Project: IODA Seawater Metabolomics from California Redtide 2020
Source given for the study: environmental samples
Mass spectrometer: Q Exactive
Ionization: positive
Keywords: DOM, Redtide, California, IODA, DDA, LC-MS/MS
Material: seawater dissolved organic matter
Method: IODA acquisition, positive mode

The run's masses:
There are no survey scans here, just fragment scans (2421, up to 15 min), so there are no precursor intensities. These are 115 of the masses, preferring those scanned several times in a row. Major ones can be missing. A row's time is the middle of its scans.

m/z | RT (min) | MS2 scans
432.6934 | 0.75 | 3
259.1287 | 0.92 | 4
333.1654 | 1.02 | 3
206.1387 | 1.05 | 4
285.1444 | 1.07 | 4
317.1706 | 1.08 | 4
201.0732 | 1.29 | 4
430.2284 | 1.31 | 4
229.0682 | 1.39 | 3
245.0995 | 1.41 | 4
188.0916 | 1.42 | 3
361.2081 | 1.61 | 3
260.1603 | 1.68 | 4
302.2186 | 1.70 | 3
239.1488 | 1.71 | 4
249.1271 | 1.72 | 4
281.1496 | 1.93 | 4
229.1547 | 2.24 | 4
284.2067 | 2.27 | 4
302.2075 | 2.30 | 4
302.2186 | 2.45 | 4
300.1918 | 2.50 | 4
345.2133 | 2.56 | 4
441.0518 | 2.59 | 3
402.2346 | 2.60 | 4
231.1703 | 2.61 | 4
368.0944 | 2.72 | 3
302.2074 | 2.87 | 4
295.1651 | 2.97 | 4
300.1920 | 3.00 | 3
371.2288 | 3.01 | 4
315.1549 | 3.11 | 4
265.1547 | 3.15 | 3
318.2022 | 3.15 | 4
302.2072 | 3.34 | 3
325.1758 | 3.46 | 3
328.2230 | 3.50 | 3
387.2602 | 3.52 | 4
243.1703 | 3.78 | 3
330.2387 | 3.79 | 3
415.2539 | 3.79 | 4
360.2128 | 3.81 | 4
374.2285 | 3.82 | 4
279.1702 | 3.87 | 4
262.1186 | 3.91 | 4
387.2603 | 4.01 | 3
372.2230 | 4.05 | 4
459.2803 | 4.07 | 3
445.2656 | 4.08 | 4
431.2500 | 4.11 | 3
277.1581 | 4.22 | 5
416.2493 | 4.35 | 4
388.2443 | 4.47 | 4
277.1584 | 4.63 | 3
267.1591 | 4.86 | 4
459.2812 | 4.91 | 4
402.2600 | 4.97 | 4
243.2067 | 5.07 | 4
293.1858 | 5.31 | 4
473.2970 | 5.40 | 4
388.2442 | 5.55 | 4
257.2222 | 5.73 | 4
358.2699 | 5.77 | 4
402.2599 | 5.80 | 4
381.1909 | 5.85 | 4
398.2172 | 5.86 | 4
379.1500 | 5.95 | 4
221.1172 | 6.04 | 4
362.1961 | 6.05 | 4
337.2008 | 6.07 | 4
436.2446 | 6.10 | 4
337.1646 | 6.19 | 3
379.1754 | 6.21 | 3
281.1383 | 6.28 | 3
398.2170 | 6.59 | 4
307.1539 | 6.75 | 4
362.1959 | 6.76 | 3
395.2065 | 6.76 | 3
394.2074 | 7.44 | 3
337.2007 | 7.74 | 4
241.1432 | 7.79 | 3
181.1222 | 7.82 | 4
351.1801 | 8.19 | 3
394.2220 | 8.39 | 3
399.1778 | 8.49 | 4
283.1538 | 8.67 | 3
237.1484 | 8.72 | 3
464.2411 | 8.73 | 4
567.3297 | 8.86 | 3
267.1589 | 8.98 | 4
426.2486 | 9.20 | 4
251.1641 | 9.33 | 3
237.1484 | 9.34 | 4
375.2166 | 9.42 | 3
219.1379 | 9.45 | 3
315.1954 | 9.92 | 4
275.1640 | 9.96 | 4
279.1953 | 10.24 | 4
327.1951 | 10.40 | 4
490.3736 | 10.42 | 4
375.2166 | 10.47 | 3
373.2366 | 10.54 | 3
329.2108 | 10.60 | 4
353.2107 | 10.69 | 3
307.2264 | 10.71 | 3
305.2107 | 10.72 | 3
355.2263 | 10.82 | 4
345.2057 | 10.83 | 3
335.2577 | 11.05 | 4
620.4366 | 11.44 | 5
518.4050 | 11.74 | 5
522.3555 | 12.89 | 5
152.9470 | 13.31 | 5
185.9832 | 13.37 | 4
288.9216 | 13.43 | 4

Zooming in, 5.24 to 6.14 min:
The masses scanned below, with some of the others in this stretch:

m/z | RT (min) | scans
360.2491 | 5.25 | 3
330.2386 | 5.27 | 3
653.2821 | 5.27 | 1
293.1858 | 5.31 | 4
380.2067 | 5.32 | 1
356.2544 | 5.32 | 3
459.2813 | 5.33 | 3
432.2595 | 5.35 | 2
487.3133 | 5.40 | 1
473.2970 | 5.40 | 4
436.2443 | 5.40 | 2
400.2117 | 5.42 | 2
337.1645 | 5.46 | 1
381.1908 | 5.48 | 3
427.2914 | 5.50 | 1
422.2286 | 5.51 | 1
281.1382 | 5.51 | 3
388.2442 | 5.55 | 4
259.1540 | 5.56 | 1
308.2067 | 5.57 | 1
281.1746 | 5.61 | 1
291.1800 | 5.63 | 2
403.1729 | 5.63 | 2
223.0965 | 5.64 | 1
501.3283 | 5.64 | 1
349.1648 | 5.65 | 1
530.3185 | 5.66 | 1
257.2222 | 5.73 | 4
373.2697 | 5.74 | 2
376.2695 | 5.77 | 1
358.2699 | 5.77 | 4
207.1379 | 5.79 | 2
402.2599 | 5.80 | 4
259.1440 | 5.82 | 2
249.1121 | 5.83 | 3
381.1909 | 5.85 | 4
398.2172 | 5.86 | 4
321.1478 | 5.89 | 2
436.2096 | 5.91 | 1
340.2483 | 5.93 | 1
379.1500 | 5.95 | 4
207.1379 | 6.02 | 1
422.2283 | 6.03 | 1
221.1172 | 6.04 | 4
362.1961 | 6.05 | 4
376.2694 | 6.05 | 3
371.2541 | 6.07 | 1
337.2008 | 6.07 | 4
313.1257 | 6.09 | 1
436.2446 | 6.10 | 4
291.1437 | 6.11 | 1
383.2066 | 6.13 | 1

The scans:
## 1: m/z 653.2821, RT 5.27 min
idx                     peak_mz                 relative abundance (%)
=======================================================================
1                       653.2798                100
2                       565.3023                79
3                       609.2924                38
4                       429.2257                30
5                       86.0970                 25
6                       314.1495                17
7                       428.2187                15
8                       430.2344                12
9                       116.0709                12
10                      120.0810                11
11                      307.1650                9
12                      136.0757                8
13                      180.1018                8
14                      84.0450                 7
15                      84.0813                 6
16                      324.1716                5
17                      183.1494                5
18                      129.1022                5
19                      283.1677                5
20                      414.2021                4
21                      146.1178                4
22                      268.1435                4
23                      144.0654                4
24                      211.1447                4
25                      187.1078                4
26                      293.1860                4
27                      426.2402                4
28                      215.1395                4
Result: Neutral losses: CO2 to 609.2924. Small ions: 146.1178 C7H16NO2+, 144.0654 C6H10NO3+, 136.0757 C8H10NO+, 129.1022 C6H13N2O+, 120.0810 C8H10N+, 116.0709 C5H10NO2+, 84.0813 C5H10N+.

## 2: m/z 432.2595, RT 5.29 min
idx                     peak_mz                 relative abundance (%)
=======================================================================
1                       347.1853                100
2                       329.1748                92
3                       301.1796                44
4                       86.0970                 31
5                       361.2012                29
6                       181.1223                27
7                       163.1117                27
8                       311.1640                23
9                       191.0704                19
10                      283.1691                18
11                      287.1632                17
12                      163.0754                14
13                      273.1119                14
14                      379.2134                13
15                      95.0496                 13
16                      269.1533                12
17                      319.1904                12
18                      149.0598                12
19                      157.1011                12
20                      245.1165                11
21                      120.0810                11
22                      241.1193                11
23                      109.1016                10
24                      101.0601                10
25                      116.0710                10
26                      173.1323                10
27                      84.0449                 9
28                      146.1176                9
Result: Small ions: 173.1323 C13H17+, 163.1117 C11H15O+, 157.1011 C12H13+, 146.1176 C7H16NO2+, 120.0810 C8H10N+, 116.0710 C5H10NO2+, 109.1016 C8H13+, 101.0601 C5H9O2+, 95.0496 C6H7O+, 84.0449 C4H6NO+. Tentative formulas, best first: C21H38NO8+, score 0.37.

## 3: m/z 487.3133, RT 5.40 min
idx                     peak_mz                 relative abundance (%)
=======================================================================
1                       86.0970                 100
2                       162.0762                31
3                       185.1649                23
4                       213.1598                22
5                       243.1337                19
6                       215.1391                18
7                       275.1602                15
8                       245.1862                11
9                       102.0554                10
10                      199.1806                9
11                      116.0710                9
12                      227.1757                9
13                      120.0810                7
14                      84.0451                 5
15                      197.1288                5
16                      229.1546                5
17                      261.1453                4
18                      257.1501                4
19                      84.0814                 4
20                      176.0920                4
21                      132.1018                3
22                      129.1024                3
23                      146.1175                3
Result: Tentative composition C23H43N4O7+.
Peaks: 275.1602 C12H23N2O5+; 261.1453 C11H21N2O5+; 257.1501 C12H21N2O4+; 245.1862 C12H25N2O3+; 243.1337 C11H19N2O4+; 229.1546 C11H21N2O3+; 227.1757 C12H23N2O2+; 215.1391 C10H19N2O3+; 213.1598 C11H21N2O2+; 199.1806 C11H23N2O+; 197.1288 C10H17N2O2+; 185.1649 C10H21N2O+; 162.0762 C6H12NO4+; 120.0810 C8H10N+; 116.0710 C5H10NO2+; 102.0554 C4H8NO2+; 86.0970 C5H12N+; 84.0814 C5H10N+; 84.0451 C4H6NO+

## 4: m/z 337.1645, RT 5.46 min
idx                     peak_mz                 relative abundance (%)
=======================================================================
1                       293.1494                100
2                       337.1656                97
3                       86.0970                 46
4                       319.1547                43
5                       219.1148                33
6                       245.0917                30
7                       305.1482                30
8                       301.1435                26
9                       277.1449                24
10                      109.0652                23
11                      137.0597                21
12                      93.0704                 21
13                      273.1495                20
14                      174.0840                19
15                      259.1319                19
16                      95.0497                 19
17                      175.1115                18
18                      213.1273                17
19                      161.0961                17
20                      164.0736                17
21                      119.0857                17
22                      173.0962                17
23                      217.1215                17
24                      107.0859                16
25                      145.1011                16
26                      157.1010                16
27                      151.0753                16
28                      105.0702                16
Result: Neutral losses: H2O to 319.1547, 2 H2O to 301.1435, C2H4O2 to 277.1449, CH2O2 + H2O to 273.1495. Small ions: 157.1010 C12H13+, 151.0753 C9H11O2+, 137.0597 C8H9O2+, 119.0857 C9H11+, 109.0652 C7H9O+, 107.0859 C8H11+, 105.0702 C8H9+, 95.0497 C6H7O+, 93.0704 C7H9+.

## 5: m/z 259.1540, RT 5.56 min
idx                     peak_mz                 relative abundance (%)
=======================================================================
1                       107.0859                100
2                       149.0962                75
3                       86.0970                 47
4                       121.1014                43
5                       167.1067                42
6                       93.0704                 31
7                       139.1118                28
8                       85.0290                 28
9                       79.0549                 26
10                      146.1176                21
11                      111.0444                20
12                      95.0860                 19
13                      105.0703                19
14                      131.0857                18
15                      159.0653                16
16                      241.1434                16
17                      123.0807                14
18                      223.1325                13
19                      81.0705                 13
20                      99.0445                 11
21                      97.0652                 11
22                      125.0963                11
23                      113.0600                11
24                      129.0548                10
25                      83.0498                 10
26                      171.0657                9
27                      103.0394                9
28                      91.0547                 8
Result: Neutral losses: H2O to 241.1434, 2 H2O to 223.1325. Small ions: 171.0657 C8H11O4+, 167.1067 C10H15O2+, 159.0653 C7H11O4+, 139.1118 C9H15O+, 129.0548 C6H9O3+, 125.0963 C8H13O+, 123.0807 C8H11O+, 113.0600 C6H9O2+, 111.0444 C6H7O2+, 107.0859 C8H11+, 103.0394 C4H7O3+, 99.0445 C5H7O2+, 97.0652 C6H9O+, 95.0860 C7H11+, 93.0704 C7H9+.

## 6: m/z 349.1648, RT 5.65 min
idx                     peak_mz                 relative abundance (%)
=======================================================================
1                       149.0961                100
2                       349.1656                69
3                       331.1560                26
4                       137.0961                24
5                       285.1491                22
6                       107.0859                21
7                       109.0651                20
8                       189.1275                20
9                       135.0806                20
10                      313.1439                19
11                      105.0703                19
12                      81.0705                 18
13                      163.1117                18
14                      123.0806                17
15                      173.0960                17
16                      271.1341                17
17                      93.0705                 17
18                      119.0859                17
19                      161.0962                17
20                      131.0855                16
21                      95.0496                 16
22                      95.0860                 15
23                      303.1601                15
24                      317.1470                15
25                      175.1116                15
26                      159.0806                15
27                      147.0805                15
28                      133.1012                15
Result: Neutral losses: 2 H2O to 313.1439, CH2O2 to 303.1601, CH2O2 + H2O to 285.1491. Small ions: 163.1117 C11H15O+, 149.0961 C10H13O+, 137.0961 C9H13O+, 123.0806 C8H11O+, 119.0859 C9H11+, 109.0651 C7H9O+, 107.0859 C8H11+, 105.0703 C8H9+, 95.0860 C7H11+, 95.0496 C6H7O+.

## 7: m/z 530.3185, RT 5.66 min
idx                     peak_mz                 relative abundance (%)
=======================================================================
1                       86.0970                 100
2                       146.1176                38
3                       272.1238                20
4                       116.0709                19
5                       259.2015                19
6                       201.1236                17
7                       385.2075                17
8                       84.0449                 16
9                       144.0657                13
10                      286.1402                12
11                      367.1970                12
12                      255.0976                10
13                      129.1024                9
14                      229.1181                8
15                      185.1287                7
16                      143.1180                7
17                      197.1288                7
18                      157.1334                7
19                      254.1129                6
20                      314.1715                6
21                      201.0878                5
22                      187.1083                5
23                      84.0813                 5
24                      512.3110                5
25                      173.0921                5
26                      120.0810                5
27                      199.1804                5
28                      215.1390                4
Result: Small ions: 157.1334 C8H17N2O+, 146.1176 C7H16NO2+, 144.0657 C6H10NO3+, 143.1180 C7H15N2O+, 129.1024 C6H13N2O+, 116.0709 C5H10NO2+.

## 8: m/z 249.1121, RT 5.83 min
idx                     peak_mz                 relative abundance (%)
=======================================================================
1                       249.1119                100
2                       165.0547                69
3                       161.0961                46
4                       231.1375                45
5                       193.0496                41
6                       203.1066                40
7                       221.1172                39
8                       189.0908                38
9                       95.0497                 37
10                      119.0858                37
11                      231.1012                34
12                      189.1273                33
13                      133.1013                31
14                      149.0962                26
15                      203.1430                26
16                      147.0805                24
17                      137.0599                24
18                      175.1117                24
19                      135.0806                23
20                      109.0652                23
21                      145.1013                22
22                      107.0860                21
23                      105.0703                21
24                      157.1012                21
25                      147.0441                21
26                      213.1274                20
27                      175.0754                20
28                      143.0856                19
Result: Composition C14H17O4+; not identified further.
Peaks: 249.1119 C14H17O4+ precursor; 231.1012 C14H15O3+ (loss of H2O); 221.1172 C13H17O3+ (loss of CO); 203.1066 C13H15O2+ (loss of CH2O2); 193.0496 C10H9O4+ (loss of C4H8); 189.0908 C12H13O2+ (loss of C2H4O2); 175.1117 C12H15O+ (loss of C2H2O3); 175.0754 C11H11O2+ (loss of C3H6O2); 165.0547 C9H9O3+ (loss of C5H8O); 161.0961 C11H13O+ (loss of C3H4O3); 157.1012 C12H13+ (loss of C2H4O4); 149.0962 C10H13O+ (loss of C4H4O3); 147.0805 C10H11O+ (loss of C4H6O3); 147.0441 C9H7O2+ (loss of C5H10O2); 143.0856 C11H11+ (loss of C3H6O4); 137.0599 C8H9O2+ (loss of C6H8O2); 119.0858 C9H11+ (loss of C5H6O4); 109.0652 C7H9O+ (loss of C7H8O3); 107.0860 C8H11+ (loss of C6H6O4); 105.0703 C8H9+ (loss of C6H8O4); 95.0497 C6H7O+ (loss of C8H10O3)

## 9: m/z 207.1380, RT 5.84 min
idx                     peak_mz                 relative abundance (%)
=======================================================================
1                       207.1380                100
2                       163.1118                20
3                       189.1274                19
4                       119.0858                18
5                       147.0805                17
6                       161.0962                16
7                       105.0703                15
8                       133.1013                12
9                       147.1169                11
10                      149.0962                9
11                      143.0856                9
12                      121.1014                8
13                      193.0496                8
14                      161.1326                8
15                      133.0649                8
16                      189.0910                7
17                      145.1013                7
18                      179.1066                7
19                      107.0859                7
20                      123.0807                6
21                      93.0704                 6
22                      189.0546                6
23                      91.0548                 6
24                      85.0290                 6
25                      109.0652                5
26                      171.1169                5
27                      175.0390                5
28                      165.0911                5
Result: Composition C13H19O2+; not identified further.
Peaks: 207.1380 C13H19O2+ precursor; 189.1274 C13H17O+ (loss of H2O); 179.1066 C11H15O2+ (loss of C2H4); 171.1169 C13H15+ (loss of 2 H2O); 165.0911 C10H13O2+ (loss of C3H6); 163.1118 C11H15O+ (loss of C2H4O); 161.1326 C12H17+ (loss of CH2O2); 161.0962 C11H13O+ (loss of C2H6O); 149.0962 C10H13O+ (loss of C3H6O); 147.1169 C11H15+ (loss of C2H4O2); 147.0805 C10H11O+ (loss of C3H8O); 143.0856 C11H11+; 133.0649 C9H9O+ (loss of C4H10O); 123.0807 C8H11O+ (loss of C5H8O); 119.0858 C9H11+ (loss of C4H8O2); 109.0652 C7H9O+ (loss of C6H10O); 107.0859 C8H11+ (loss of C5H8O2); 105.0703 C8H9+ (loss of C5H10O2); 93.0704 C7H9+ (loss of C6H10O2); 91.0548 C7H7+ (loss of C6H12O2); 85.0290 C4H5O2+ (loss of C9H14)

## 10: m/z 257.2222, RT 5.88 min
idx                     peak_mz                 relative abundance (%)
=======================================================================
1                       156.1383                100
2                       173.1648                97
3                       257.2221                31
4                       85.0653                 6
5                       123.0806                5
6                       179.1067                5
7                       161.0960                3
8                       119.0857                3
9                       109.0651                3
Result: Likely formula C14H28N2O2 ([M+H]+, ion C14H29N2O2+).
Candidates for C14H28N2O2 [M+H]+, with the chance of each: 3-methyl-N-[4-(3-methylbutanoylamino)butyl]butanamide, CC(C)CC(=O)NCCCCNC(=O)CC(C)C 0.10; something else 0.90
Peaks: 257.2221 C14H29N2O2+ precursor; 173.1648 C9H21N2O+ (loss of C5H8O); 156.1383 C9H18NO+ (loss of C5H11NO); 123.0806 C8H11O+; 85.0653 C5H9O+ (loss of C9H20N2O)

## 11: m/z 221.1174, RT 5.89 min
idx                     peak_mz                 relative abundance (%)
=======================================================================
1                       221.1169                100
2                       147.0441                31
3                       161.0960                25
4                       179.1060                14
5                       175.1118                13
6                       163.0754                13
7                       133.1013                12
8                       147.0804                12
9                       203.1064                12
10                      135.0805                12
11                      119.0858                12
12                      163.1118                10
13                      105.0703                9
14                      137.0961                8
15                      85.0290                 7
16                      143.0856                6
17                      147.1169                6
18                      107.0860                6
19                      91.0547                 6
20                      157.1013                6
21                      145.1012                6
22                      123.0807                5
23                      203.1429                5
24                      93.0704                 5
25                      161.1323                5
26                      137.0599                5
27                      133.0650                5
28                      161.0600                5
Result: Composition C13H17O3+; not identified further.
Candidates for C13H16O3 [M+H]+, with the chance of each: CC(=O)C=CC12OC1(C)C=CC(=O)C2(C)C 0.13; something else 0.87
Peaks: 221.1169 C13H17O3+ precursor; 203.1064 C13H15O2+ (loss of H2O); 179.1060 C11H15O2+ (loss of C2H2O); 175.1118 C12H15O+ (loss of CH2O2); 163.1118 C11H15O+ (loss of C2H2O2); 163.0754 C10H11O2+ (loss of C3H6O); 161.0960 C11H13O+ (loss of C2H4O2); 161.0600 C10H9O2+ (loss of C3H8O); 157.1013 C12H13+ (loss of CH2O2 + H2O); 147.1169 C11H15+ (loss of C2H2O3); 147.0804 C10H11O+ (loss of C3H6O2); 147.0441 C9H7O2+ (loss of C4H10O); 143.0856 C11H11+ (loss of C2H6O3); 137.0961 C9H13O+ (loss of C4H4O2); 137.0599 C8H9O2+ (loss of C5H8O); 133.0650 C9H9O+ (loss of C4H8O2); 123.0807 C8H11O+ (loss of C5H6O2); 119.0858 C9H11+ (loss of C4H6O3); 107.0860 C8H11+ (loss of C5H6O3); 105.0703 C8H9+ (loss of C5H8O3); 93.0704 C7H9+ (loss of C6H8O3); 91.0547 C7H7+ (loss of C6H10O3); 85.0290 C4H5O2+ (loss of C9H12O)

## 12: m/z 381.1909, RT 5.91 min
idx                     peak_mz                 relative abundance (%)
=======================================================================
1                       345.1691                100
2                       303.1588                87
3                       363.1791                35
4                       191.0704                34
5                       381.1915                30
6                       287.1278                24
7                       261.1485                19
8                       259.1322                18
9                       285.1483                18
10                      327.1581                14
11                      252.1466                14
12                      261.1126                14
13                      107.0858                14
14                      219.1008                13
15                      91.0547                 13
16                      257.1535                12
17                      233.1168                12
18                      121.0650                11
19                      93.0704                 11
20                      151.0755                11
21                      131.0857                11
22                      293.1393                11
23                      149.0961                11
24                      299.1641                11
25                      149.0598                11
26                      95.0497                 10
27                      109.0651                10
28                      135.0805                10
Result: Likely formula C20H28O7 ([M+H]+, ion C20H29O7+).
Peaks: 381.1915 C20H29O7+ precursor; 345.1691 C20H25O5+ (loss of 2 H2O); 303.1588 C18H23O4+ (loss of C2H6O3); 299.1641 C19H23O3+; 293.1393 C16H21O5+ (loss of C4H8O2); 287.1278 C17H19O4+; 285.1483 C18H21O3+; 261.1485 C16H21O3+ (loss of C4H8O4); 261.1126 C15H17O4+ (loss of C5H12O3); 259.1322 C16H19O3+ (loss of C4H10O4); 257.1535 C17H21O2+ (loss of C3H8O5); 233.1168 C14H17O3+ (loss of C6H12O4); 219.1008 C13H15O3+ (loss of C7H14O4); 191.0704 C11H11O3+ (loss of C9H18O4); 151.0755 C9H11O2+; 149.0961 C10H13O+; 149.0598 C9H9O2+; 121.0650 C8H9O+; 109.0651 C7H9O+; 107.0858 C8H11+; 95.0497 C6H7O+; 93.0704 C7H9+; 91.0547 C7H7+

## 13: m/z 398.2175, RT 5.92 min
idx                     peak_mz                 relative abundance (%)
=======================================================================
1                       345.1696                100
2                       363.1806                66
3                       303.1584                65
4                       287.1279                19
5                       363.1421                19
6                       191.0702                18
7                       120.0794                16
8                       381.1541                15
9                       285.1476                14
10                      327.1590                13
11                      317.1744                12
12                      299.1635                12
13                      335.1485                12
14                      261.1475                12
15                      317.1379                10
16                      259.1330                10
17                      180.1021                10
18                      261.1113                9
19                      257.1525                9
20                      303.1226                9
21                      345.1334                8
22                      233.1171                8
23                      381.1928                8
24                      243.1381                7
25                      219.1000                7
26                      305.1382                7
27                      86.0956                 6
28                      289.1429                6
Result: Comes out with scan 12, and together they fit one molecule, C20H28O7, as [M+H]+ there and [M+NH4]+ here. So this ion is probably C20H32NO7+.
Peaks: 363.1806 C20H27O6+ (loss of H2O + NH3); 345.1696 C20H25O5+ (loss of 2 H2O + NH3); 335.1485 C18H23O6+; 327.1590 C20H23O4+; 317.1744 C19H25O4+; 317.1379 C18H21O5+; 305.1382 C17H21O5+; 303.1584 C18H23O4+; 303.1226 C17H19O5+; 299.1635 C19H23O3+; 289.1429 C17H21O4+; 287.1279 C17H19O4+; 233.1171 C14H17O3+ (loss of C6H15NO4); 191.0702 C11H11O3+; 180.1021 C10H14NO2+

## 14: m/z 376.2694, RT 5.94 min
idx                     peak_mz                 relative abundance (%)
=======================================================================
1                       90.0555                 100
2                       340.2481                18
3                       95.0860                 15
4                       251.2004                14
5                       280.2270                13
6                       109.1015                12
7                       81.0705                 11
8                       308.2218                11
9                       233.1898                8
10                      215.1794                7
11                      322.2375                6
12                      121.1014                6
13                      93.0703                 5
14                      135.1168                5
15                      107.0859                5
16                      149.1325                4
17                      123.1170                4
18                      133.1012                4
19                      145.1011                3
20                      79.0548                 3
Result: Likely formula C19H37NO6 ([M+H]+, ion C19H38NO6+).
Peaks: 340.2481 C19H34NO4+ (loss of 2 H2O); 322.2375 C19H32NO3+ (loss of 3 H2O); 308.2218 C18H30NO3+; 280.2270 C17H30NO2+; 251.2004 C16H27O2+; 233.1898 C16H25O+; 215.1794 C16H23+; 149.1325 C11H17+; 135.1168 C10H15+; 109.1015 C8H13+; 107.0859 C8H11+; 95.0860 C7H11+; 93.0703 C7H9+; 90.0555 C3H8NO2+; 81.0705 C6H9+

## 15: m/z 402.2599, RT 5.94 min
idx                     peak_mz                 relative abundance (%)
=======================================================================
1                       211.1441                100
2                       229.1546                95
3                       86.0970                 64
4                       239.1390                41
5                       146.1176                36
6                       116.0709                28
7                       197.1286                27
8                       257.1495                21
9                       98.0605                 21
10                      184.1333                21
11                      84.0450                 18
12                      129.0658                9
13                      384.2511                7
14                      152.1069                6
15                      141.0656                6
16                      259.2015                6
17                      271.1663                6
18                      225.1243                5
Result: Likely formula C19H35N3O6 ([M+H]+, ion C19H36N3O6+).
Peaks: 271.1663 C13H23N2O4+ (loss of C6H13NO2); 259.2015 C13H27N2O3+ (loss of C6H9NO3); 257.1495 C12H21N2O4+ (loss of C7H15NO2); 239.1390 C12H19N2O3+ (loss of C7H17NO3); 229.1546 C11H21N2O3+ (loss of C8H15NO3); 225.1243 C11H17N2O3+ (loss of C8H19NO3); 211.1441 C11H19N2O2+ (loss of C8H17NO4); 197.1286 C10H17N2O2+; 184.1333 C10H18NO2+; 152.1069 C9H14NO+; 146.1176 C7H16NO2+; 141.0656 C6H9N2O2+; 129.0658 C5H9N2O2+; 116.0709 C5H10NO2+; 98.0605 C5H8NO+; 86.0970 C5H12N+; 84.0450 C4H6NO+

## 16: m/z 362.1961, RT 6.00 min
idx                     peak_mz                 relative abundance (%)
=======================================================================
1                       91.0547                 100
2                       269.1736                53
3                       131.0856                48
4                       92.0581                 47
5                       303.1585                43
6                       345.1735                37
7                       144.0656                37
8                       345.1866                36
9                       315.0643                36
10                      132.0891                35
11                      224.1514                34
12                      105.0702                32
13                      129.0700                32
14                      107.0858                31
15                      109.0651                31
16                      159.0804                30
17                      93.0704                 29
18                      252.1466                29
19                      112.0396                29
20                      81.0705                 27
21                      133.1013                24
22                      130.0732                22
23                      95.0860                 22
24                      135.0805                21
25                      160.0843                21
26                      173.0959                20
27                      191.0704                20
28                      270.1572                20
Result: Composition C20H28NO5+; not identified further.
Peaks: 303.1585 C18H23O4+ (loss of C2H5NO); 191.0704 C11H11O3+ (loss of C9H17NO2); 173.0959 C12H13O+ (loss of C8H15NO4); 159.0804 C11H11O+; 129.0700 C10H9+; 109.0651 C7H9O+; 107.0858 C8H11+; 105.0702 C8H9+; 95.0860 C7H11+; 93.0704 C7H9+; 91.0547 C7H7+; 81.0705 C6H9+

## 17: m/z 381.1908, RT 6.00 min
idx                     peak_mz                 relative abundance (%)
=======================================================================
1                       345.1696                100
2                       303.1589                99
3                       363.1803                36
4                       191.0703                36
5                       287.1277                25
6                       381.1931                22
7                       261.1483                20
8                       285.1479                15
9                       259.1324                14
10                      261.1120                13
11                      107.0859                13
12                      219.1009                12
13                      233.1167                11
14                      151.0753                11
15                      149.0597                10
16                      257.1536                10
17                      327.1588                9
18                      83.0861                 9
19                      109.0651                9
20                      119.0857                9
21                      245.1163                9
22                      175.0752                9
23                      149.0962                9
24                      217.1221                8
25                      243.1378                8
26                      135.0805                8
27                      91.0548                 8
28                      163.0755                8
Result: Likely formula C20H28O7 ([M+H]+, ion C20H29O7+).
Peaks: 381.1931 C20H29O7+ precursor; 363.1803 C20H27O6+ (loss of H2O); 345.1696 C20H25O5+ (loss of 2 H2O); 327.1588 C20H23O4+ (loss of 3 H2O); 303.1589 C18H23O4+ (loss of C2H6O3); 287.1277 C17H19O4+; 285.1479 C18H21O3+; 261.1483 C16H21O3+ (loss of C4H8O4); 261.1120 C15H17O4+ (loss of C5H12O3); 259.1324 C16H19O3+ (loss of C4H10O4); 257.1536 C17H21O2+ (loss of C3H8O5); 243.1378 C16H19O2+ (loss of C4H10O5); 233.1167 C14H17O3+ (loss of C6H12O4); 219.1009 C13H15O3+ (loss of C7H14O4); 217.1221 C14H17O2+ (loss of C6H12O5); 191.0703 C11H11O3+ (loss of C9H18O4); 175.0752 C11H11O2+; 163.0755 C10H11O2+; 151.0753 C9H11O2+; 149.0962 C10H13O+; 149.0597 C9H9O2+; 119.0857 C9H11+; 109.0651 C7H9O+; 107.0859 C8H11+; 91.0548 C7H7+; 83.0861 C6H11+

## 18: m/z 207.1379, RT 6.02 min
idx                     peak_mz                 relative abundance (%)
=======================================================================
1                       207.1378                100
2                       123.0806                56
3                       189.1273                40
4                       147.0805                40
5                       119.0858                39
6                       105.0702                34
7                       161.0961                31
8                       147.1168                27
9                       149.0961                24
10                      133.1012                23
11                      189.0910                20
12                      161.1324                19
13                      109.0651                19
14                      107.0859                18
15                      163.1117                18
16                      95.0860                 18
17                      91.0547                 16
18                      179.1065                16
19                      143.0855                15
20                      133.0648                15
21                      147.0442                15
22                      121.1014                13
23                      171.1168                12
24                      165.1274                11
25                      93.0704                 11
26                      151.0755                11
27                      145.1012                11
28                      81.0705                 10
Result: Composition C13H19O2+; not identified further.
Peaks: 207.1378 C13H19O2+ precursor; 189.1273 C13H17O+ (loss of H2O); 179.1065 C11H15O2+ (loss of C2H4); 171.1168 C13H15+ (loss of 2 H2O); 165.1274 C11H17O+ (loss of C2H2O); 163.1117 C11H15O+ (loss of C2H4O); 161.1324 C12H17+ (loss of CH2O2); 161.0961 C11H13O+ (loss of C2H6O); 151.0755 C9H11O2+ (loss of C4H8); 149.0961 C10H13O+ (loss of C3H6O); 147.1168 C11H15+ (loss of C2H4O2); 147.0805 C10H11O+ (loss of C3H8O); 143.0855 C11H11+; 133.0648 C9H9O+ (loss of C4H10O); 123.0806 C8H11O+ (loss of C5H8O); 119.0858 C9H11+ (loss of C4H8O2); 109.0651 C7H9O+ (loss of C6H10O); 107.0859 C8H11+ (loss of C5H8O2); 105.0702 C8H9+ (loss of C5H10O2); 95.0860 C7H11+ (loss of C6H8O2); 93.0704 C7H9+ (loss of C6H10O2); 91.0547 C7H7+ (loss of C6H12O2); 81.0705 C6H9+ (loss of C7H10O2)

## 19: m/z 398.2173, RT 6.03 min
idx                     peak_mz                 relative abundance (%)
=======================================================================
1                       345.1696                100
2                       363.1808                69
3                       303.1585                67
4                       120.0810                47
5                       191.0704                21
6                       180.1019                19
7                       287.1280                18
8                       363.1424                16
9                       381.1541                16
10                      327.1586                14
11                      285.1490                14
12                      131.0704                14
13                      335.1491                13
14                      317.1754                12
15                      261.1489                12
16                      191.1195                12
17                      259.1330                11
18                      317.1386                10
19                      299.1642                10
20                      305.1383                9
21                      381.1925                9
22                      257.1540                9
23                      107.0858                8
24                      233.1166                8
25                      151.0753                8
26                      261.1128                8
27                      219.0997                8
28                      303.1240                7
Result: Appears at about the same time as scan 12, and together they fit one molecule, C20H28O7, as [M+H]+ there and [M+NH4]+ here. So this ion is probably C20H32NO7+.
Peaks: 363.1808 C20H27O6+ (loss of H2O + NH3); 345.1696 C20H25O5+ (loss of 2 H2O + NH3); 335.1491 C18H23O6+; 327.1586 C20H23O4+; 317.1754 C19H25O4+; 317.1386 C18H21O5+; 305.1383 C17H21O5+; 303.1585 C18H23O4+; 299.1642 C19H23O3+; 287.1280 C17H19O4+; 285.1490 C18H21O3+; 261.1489 C16H21O3+ (loss of C4H11NO4); 257.1540 C17H21O2+; 233.1166 C14H17O3+ (loss of C6H15NO4); 191.0704 C11H11O3+; 180.1019 C10H14NO2+; 151.0753 C9H11O2+; 131.0704 C6H11O3+; 107.0858 C8H11+

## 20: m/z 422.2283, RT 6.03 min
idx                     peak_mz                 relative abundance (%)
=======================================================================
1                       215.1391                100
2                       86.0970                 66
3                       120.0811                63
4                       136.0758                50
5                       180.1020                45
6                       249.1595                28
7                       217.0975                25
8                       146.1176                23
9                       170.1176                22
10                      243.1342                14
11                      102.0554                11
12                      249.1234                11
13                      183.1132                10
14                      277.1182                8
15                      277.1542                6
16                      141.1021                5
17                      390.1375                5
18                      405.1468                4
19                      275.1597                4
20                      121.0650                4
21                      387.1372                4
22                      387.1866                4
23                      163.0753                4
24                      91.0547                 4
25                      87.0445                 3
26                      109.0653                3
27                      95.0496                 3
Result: Likely formula C21H31N3O6 ([M+H]+, ion C21H32N3O6+).
Peaks: 277.1542 C15H21N2O3+ (loss of C6H11NO3); 277.1182 C14H17N2O4+ (loss of C7H15NO2); 275.1597 C12H23N2O5+ (loss of C9H9NO); 249.1595 C14H21N2O2+ (loss of C7H11NO4); 249.1234 C13H17N2O3+ (loss of C8H15NO3); 243.1342 C11H19N2O4+ (loss of C10H13NO2); 217.0975 C12H13N2O2+; 215.1391 C10H19N2O3+; 183.1132 C9H15N2O2+; 180.1020 C10H14NO2+; 170.1176 C9H16NO2+; 146.1176 C7H16NO2+; 141.1021 C7H13N2O+; 136.0758 C8H10NO+; 121.0650 C8H9O+; 120.0811 C8H10N+; 102.0554 C4H8NO2+; 86.0970 C5H12N+

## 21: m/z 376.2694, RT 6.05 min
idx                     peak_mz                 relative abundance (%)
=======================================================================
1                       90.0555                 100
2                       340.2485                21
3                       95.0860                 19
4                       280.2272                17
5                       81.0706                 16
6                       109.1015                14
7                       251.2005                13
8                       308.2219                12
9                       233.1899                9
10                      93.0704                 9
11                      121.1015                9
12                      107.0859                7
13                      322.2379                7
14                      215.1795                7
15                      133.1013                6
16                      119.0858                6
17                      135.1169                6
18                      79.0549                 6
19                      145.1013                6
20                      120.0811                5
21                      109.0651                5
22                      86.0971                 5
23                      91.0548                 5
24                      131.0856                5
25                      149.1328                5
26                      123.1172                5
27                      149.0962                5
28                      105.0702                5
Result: Likely formula C19H37NO6 ([M+H]+, ion C19H38NO6+).
Peaks: 340.2485 C19H34NO4+ (loss of 2 H2O); 322.2379 C19H32NO3+ (loss of 3 H2O); 308.2219 C18H30NO3+; 280.2272 C17H30NO2+; 251.2005 C16H27O2+; 233.1899 C16H25O+; 215.1795 C16H23+; 149.1328 C11H17+; 149.0962 C10H13O+; 135.1169 C10H15+; 123.1172 C9H15+; 120.0811 C8H10N+; 119.0858 C9H11+; 109.1015 C8H13+; 109.0651 C7H9O+; 107.0859 C8H11+; 105.0702 C8H9+; 95.0860 C7H11+; 93.0704 C7H9+; 91.0548 C7H7+; 90.0555 C3H8NO2+; 86.0971 C5H12N+; 81.0706 C6H9+; 79.0549 C6H7+

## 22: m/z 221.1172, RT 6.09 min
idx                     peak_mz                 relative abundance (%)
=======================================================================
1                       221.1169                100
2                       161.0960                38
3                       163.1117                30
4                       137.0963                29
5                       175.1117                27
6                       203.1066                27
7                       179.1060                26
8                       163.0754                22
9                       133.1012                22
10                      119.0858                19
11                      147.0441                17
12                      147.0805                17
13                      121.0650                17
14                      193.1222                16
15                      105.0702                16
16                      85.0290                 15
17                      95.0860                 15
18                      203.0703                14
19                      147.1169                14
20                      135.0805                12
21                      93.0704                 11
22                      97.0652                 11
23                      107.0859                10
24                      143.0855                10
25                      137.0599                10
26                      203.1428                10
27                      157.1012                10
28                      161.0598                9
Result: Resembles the [M+H-2H2O]+ spectrum of Dihydroartemisinin (CC1CCC2C(C)C(O)OC3OC4(C)CCC1C32OO4, m/z 249.1485); the precursor differs by -C2H4. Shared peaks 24, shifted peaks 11. That gives C13H17O3+. The link is tentative.
Peaks: 221.1169 C13H17O3+ precursor; 203.1066 C13H15O2+ (loss of H2O); 193.1222 C12H17O2+ (loss of CO); 179.1060 C11H15O2+ (loss of C2H2O); 175.1117 C12H15O+ (loss of CH2O2); 163.1117 C11H15O+ (loss of C2H2O2); 163.0754 C10H11O2+ (loss of C3H6O); 161.0960 C11H13O+ (loss of C2H4O2); 157.1012 C12H13+ (loss of CH2O2 + H2O); 147.1169 C11H15+ (loss of C2H2O3); 147.0805 C10H11O+ (loss of C3H6O2); 143.0855 C11H11+ (loss of C2H6O3); 137.0599 C8H9O2+ (loss of C5H8O); 121.0650 C8H9O+ (loss of C5H8O2); 119.0858 C9H11+ (loss of C4H6O3); 107.0859 C8H11+ (loss of C5H6O3); 105.0702 C8H9+ (loss of C5H8O3); 97.0652 C6H9O+ (loss of C7H8O2); 95.0860 C7H11+ (loss of C6H6O3); 93.0704 C7H9+ (loss of C6H8O3)

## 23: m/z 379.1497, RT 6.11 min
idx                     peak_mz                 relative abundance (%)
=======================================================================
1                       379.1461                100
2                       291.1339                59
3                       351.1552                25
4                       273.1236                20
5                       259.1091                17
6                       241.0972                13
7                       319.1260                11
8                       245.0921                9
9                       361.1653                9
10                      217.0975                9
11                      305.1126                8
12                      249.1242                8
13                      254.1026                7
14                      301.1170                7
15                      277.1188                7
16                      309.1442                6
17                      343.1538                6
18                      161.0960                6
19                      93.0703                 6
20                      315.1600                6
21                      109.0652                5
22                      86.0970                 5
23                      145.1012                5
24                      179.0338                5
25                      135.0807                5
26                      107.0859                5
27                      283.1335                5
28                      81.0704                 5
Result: Neutral losses: CO to 351.1552, C6H10O5 to 217.0975. Small ions: 109.0652 C7H9O+, 107.0859 C8H11+, 93.0703 C7H9+. Tentative formulas, best first: C18H23N2O7+, score 0.40.

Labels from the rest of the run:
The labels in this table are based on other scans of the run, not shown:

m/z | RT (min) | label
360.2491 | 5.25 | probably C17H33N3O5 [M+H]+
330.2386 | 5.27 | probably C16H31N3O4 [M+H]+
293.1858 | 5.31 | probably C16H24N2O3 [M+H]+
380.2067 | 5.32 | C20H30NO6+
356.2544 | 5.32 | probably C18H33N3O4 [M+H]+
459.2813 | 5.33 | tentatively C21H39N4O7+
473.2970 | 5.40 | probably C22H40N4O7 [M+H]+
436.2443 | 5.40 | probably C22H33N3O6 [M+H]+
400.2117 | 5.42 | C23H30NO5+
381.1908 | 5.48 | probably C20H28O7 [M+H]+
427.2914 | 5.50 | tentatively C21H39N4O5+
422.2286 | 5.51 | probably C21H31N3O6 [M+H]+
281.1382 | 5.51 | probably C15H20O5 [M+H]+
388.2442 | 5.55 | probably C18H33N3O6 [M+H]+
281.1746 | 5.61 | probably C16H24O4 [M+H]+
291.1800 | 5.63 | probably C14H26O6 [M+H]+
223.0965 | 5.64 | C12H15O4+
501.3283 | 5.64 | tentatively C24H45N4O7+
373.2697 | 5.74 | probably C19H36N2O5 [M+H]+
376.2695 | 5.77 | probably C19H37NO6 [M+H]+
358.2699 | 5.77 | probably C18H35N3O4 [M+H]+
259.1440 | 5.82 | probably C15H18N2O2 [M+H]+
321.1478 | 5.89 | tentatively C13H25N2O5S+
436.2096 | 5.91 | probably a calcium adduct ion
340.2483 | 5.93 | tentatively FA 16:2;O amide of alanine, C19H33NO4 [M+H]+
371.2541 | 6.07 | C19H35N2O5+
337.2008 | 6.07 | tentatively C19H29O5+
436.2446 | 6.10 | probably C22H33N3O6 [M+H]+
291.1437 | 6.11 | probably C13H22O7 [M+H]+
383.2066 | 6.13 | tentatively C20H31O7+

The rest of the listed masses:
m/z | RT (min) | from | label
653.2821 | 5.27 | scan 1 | unassigned
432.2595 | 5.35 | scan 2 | unassigned
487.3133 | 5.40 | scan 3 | tentatively C23H43N4O7+
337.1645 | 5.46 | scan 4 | unassigned
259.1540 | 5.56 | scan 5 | unassigned
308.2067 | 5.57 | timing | probably [M+NH4]+ of the molecule that gives 291.1800 (C14H26O6)
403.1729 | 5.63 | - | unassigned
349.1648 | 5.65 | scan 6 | unassigned
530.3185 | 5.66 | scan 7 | unassigned
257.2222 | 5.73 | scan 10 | probably C14H28N2O2 [M+H]+
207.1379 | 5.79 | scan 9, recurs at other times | C13H19O2+ (perhaps background, or a peak's tail)
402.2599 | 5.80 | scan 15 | probably C19H35N3O6 [M+H]+
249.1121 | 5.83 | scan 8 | C14H17O4+
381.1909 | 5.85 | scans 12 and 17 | probably C20H28O7 [M+H]+
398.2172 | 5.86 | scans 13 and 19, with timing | probably [M+NH4]+ of the molecule that gives 381.1909 (C20H28O7)
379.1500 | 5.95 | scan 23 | unassigned
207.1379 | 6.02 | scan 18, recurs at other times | C13H19O2+ (perhaps background, or a peak's tail)
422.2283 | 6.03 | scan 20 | probably C21H31N3O6 [M+H]+
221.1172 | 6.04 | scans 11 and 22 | C13H17O3+
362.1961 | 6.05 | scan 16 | C20H28NO5+
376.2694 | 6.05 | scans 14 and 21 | probably C19H37NO6 [M+H]+
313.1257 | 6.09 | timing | probably [M+Na]+ of the molecule that gives 291.1437 (C13H22O7)

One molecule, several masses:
- At 5.63 min, 2 masses probably come from one molecule, C14H26O6: 291.1800 [M+H]+ and 308.2067 [M+NH4]+.
- At 5.85 min, 2 masses probably come from one molecule, C20H28O7: 381.1909 [M+H]+ and 398.2172 [M+NH4]+.
- At 6.11 min, 2 masses probably come from one molecule, C13H22O7: 291.1437 [M+H]+ and 313.1257 [M+Na]+.